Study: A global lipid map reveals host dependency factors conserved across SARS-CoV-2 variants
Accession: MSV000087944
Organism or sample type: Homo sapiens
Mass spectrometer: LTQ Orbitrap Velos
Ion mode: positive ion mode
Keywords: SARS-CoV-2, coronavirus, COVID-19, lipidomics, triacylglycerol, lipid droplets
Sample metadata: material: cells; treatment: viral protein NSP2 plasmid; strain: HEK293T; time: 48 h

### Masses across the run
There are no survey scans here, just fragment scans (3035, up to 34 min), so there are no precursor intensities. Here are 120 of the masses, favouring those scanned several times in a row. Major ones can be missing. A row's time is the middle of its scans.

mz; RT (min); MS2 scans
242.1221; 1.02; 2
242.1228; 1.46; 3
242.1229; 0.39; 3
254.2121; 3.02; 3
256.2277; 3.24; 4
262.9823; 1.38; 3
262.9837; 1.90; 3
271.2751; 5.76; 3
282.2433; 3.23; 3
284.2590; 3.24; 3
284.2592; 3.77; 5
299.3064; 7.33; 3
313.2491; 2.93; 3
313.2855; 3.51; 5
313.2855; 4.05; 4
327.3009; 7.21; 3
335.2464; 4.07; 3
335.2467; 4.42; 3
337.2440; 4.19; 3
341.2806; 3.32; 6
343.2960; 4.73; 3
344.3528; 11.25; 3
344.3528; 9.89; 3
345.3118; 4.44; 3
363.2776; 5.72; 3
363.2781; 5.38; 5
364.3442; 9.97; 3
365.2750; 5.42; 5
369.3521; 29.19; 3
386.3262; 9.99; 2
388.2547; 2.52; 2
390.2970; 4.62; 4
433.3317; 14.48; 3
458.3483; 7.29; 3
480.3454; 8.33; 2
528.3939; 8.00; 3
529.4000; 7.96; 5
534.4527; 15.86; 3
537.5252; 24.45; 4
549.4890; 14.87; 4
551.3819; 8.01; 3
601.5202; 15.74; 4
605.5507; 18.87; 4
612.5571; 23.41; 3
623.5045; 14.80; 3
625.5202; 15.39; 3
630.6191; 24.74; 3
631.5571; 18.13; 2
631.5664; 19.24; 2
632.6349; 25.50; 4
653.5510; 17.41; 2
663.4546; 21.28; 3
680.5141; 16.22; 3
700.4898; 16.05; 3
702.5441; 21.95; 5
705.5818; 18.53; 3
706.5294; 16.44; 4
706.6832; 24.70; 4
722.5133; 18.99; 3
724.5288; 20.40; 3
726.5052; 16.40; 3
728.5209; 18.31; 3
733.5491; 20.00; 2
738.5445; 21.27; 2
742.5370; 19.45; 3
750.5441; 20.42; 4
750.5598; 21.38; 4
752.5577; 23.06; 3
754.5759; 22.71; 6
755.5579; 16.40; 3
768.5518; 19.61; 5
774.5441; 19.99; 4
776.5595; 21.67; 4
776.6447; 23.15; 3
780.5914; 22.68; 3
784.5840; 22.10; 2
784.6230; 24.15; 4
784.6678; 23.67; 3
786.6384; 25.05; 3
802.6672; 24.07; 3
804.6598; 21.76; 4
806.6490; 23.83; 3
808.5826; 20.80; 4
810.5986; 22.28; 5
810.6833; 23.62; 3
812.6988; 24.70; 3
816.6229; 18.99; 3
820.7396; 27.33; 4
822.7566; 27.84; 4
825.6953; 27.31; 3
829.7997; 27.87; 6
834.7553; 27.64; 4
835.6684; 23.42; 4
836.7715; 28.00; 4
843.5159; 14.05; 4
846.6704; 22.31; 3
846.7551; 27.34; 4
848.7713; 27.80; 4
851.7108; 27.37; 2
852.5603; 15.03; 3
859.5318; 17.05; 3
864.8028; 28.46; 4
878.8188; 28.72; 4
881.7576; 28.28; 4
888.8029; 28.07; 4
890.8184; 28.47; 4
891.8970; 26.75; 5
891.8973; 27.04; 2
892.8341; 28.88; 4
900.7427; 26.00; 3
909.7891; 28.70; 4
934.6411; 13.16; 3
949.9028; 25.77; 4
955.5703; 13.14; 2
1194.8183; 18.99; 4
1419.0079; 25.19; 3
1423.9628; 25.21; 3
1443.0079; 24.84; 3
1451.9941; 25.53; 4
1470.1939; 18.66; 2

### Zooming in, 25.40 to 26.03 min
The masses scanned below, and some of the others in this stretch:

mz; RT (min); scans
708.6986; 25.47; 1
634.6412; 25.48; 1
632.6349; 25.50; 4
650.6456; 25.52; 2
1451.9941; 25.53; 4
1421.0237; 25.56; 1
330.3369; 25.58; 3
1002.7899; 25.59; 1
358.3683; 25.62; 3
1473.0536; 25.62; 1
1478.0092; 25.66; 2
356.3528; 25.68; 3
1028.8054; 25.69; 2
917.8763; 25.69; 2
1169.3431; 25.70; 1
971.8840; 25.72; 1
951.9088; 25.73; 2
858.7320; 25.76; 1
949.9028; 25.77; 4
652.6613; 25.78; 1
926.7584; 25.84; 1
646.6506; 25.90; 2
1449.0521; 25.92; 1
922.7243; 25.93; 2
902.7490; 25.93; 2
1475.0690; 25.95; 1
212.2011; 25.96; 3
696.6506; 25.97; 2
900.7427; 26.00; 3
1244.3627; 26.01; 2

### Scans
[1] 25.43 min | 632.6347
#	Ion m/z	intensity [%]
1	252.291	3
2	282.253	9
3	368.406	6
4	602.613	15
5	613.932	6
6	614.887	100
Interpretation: Likely inorganic or metal-containing ion. Confidence 0.65.

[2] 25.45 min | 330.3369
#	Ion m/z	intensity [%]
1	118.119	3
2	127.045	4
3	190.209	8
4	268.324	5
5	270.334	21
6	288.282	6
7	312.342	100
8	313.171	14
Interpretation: Ion formula probably C20H44NO2+. Much of the strong signal is not assigned to this ion.

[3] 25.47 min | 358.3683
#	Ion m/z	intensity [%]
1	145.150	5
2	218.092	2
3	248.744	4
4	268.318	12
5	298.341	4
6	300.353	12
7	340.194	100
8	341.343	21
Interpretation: Composition C22H48NO2+; not identified further. Much of the strong signal is not assigned to this ion.

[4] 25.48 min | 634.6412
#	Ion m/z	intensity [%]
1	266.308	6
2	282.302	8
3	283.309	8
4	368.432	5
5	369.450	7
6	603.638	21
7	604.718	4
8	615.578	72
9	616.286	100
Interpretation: Ion formula probably C42H82NO2+. The selected precursor is its M+2 isotope peak.

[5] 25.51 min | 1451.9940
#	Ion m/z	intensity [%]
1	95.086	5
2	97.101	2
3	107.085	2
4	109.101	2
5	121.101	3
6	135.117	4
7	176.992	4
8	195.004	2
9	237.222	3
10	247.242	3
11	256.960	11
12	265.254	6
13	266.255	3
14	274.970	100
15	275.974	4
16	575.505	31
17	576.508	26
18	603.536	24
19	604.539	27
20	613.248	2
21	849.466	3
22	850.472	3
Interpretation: Ion C79H146NaO17P2+, likely [M+Na]+ of C79H146O17P2; structure open. Confidence 0.73. Class: Glycerophospholipids. A better scan would help confirm this.
Peak formulas, by exact mass:
274.970: C3H10NaO9P2+
265.254: C18H33O+
256.960: C3H8NaO8P2+
135.117: C10H15+
95.086: C7H11+

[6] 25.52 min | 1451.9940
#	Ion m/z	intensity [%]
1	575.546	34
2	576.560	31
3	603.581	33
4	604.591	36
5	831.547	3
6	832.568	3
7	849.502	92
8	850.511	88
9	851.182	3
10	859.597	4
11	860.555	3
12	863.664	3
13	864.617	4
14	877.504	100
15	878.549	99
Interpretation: Ion formula probably C79H146NaO17P2+. A better scan would help confirm this. Much of the strong signal is not assigned to this ion.

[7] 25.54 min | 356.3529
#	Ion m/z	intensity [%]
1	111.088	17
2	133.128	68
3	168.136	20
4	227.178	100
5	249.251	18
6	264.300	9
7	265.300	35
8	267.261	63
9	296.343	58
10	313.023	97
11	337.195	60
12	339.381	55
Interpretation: Composition C22H46NO2+; not identified further. Much of the strong signal is not assigned to this ion.

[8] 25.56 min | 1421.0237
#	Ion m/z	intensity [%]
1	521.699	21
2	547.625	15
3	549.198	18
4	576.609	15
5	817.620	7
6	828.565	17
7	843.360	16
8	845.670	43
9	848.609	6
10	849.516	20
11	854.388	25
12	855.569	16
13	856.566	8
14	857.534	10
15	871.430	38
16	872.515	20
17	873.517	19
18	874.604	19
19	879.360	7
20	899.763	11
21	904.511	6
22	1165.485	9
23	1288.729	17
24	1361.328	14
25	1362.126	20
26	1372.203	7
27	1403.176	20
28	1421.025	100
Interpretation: Ion formula probably C77H148NO17P2+. A better scan would help confirm this. Much of the strong signal is not assigned to this ion.

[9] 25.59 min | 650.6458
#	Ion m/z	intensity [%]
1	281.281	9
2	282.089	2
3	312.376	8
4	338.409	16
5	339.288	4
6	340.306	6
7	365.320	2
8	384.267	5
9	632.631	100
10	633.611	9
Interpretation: Ion formula probably C42H84NO3+.

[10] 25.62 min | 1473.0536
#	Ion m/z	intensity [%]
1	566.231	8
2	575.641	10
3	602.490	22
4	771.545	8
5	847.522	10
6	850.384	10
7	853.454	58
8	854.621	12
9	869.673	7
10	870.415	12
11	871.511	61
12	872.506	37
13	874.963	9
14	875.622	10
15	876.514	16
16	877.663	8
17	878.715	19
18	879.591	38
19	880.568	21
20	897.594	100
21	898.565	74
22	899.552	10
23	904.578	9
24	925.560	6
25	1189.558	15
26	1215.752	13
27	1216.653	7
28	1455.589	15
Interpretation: Ion formula probably C81H152NO17P2+. A better scan would help confirm this. Much of the strong signal is not assigned to this ion.

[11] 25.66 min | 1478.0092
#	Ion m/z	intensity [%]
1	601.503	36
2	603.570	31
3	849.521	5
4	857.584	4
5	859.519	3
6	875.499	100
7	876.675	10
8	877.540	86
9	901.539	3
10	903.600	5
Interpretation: Ion formula probably C81H148NaO17P2+. A better scan would help confirm this. Much of the strong signal is not assigned to this ion.

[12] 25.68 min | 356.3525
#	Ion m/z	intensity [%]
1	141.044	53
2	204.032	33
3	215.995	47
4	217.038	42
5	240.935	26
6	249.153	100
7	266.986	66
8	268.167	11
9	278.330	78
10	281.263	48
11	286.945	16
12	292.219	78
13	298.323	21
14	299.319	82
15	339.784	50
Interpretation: Ion formula probably C22H46NO2+. Much of the strong signal is not assigned to this ion.

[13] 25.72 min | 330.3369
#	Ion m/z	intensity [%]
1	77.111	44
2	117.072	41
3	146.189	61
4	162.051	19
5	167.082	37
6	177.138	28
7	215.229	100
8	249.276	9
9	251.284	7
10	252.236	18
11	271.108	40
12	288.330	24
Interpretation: Ion formula probably C20H44NO2+. Much of the strong signal is not assigned to this ion.

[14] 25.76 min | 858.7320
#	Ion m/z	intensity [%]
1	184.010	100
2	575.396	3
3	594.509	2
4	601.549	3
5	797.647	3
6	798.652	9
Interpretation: Ion formula probably C50H101NO7P+. A better scan would help confirm this. Much of the strong signal is not assigned to this ion.

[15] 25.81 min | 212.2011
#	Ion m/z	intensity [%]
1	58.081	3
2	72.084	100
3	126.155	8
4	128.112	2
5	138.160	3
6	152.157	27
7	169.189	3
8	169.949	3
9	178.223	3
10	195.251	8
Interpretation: Ion formula probably C13H26NO+. Much of the strong signal is not assigned to this ion.

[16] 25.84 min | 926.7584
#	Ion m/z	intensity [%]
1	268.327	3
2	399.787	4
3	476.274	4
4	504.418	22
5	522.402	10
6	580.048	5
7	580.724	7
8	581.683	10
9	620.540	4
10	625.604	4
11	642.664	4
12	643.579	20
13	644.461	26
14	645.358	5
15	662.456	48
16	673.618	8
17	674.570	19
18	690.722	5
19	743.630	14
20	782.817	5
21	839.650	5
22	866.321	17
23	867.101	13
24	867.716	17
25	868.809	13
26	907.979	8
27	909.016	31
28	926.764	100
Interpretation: Ion formula probably C54H105NO8P+. This ion alone may not settle the call.

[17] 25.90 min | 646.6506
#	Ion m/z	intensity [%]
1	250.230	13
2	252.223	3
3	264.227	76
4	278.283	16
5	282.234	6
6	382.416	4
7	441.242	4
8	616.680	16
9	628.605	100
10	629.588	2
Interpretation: Composition C43H84NO2+; not identified further. A better scan would help confirm this. Much of the strong signal is not assigned to this ion.

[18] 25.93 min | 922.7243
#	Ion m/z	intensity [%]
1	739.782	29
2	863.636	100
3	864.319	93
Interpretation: Ion formula probably C52H102NNaO8P+. This ion alone may not settle the call.

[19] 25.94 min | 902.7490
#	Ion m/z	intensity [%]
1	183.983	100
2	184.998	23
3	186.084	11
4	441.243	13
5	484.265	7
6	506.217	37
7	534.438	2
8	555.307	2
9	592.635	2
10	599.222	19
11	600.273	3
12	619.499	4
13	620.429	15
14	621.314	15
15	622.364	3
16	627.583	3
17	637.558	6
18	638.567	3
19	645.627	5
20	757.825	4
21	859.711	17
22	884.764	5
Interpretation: Ion formula probably C52H103NO8P+. The selected precursor is its M+2 isotope peak.

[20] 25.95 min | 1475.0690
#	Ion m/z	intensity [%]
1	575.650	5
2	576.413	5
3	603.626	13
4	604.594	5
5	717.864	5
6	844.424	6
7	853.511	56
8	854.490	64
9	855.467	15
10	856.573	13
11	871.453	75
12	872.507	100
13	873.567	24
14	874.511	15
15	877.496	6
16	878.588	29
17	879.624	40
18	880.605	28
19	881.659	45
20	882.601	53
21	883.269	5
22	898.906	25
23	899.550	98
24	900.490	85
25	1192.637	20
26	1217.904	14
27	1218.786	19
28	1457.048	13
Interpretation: Ion formula probably C81H154NO17P2+. A better scan would help confirm this. Much of the strong signal is not assigned to this ion.

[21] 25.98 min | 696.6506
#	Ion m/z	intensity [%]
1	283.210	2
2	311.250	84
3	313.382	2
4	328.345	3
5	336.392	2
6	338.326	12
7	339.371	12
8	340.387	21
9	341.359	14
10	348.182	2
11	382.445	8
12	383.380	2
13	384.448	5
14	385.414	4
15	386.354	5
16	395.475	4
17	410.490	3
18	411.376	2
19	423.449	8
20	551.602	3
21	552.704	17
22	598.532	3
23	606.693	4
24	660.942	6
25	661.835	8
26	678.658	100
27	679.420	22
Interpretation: Ion formula probably C43H86NO5+. Much of the strong signal is not assigned to this ion.

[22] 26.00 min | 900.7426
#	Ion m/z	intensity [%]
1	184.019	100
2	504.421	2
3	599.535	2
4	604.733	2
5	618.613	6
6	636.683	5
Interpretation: Ion formula probably C52H103NO8P+. A better scan would help confirm this. Much of the strong signal is not assigned to this ion.

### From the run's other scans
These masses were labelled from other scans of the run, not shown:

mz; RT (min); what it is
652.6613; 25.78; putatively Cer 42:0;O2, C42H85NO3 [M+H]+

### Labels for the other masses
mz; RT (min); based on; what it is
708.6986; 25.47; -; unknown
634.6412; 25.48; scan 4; perhaps an isotope peak of C42H82NO2+
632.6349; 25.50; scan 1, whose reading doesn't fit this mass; unknown
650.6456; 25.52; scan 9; tentatively C42H84NO3+
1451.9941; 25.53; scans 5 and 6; probably C79H146O17P2 [M+Na]+
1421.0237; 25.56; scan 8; tentatively C77H148NO17P2+ (the spectrum may be mixed)
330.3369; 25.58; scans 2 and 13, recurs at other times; tentatively C20H44NO2+ (the spectrum may be mixed) (perhaps background, or a peak's tail)
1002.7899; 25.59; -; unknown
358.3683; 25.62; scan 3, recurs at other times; probably C22H48NO2+ (the spectrum may be mixed) (perhaps background, or a peak's tail)
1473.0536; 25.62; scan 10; tentatively C81H152NO17P2+ (the spectrum may be mixed)
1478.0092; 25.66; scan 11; tentatively C81H148NaO17P2+ (the spectrum may be mixed)
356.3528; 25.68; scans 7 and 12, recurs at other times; probably C22H46NO2+ (the spectrum may be mixed) (perhaps background, or a peak's tail)
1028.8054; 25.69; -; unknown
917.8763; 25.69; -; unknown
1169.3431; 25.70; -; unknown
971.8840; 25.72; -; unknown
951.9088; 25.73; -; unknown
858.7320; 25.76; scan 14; tentatively C50H101NO7P+ (the spectrum may be mixed)
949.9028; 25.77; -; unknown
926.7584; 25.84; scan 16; tentatively C54H105NO8P+
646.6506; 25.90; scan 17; probably C43H84NO2+ (the spectrum may be mixed)
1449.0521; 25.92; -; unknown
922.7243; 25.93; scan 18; tentatively C52H102NNaO8P+
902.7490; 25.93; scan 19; perhaps an isotope peak of C52H103NO8P+
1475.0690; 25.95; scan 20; tentatively C81H154NO17P2+ (the spectrum may be mixed)
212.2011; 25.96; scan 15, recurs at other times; tentatively C13H26NO+ (the spectrum may be mixed) (perhaps background, or a peak's tail)
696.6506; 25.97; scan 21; tentatively C43H86NO5+ (the spectrum may be mixed)
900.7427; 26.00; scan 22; tentatively C52H103NO8P+ (the spectrum may be mixed)
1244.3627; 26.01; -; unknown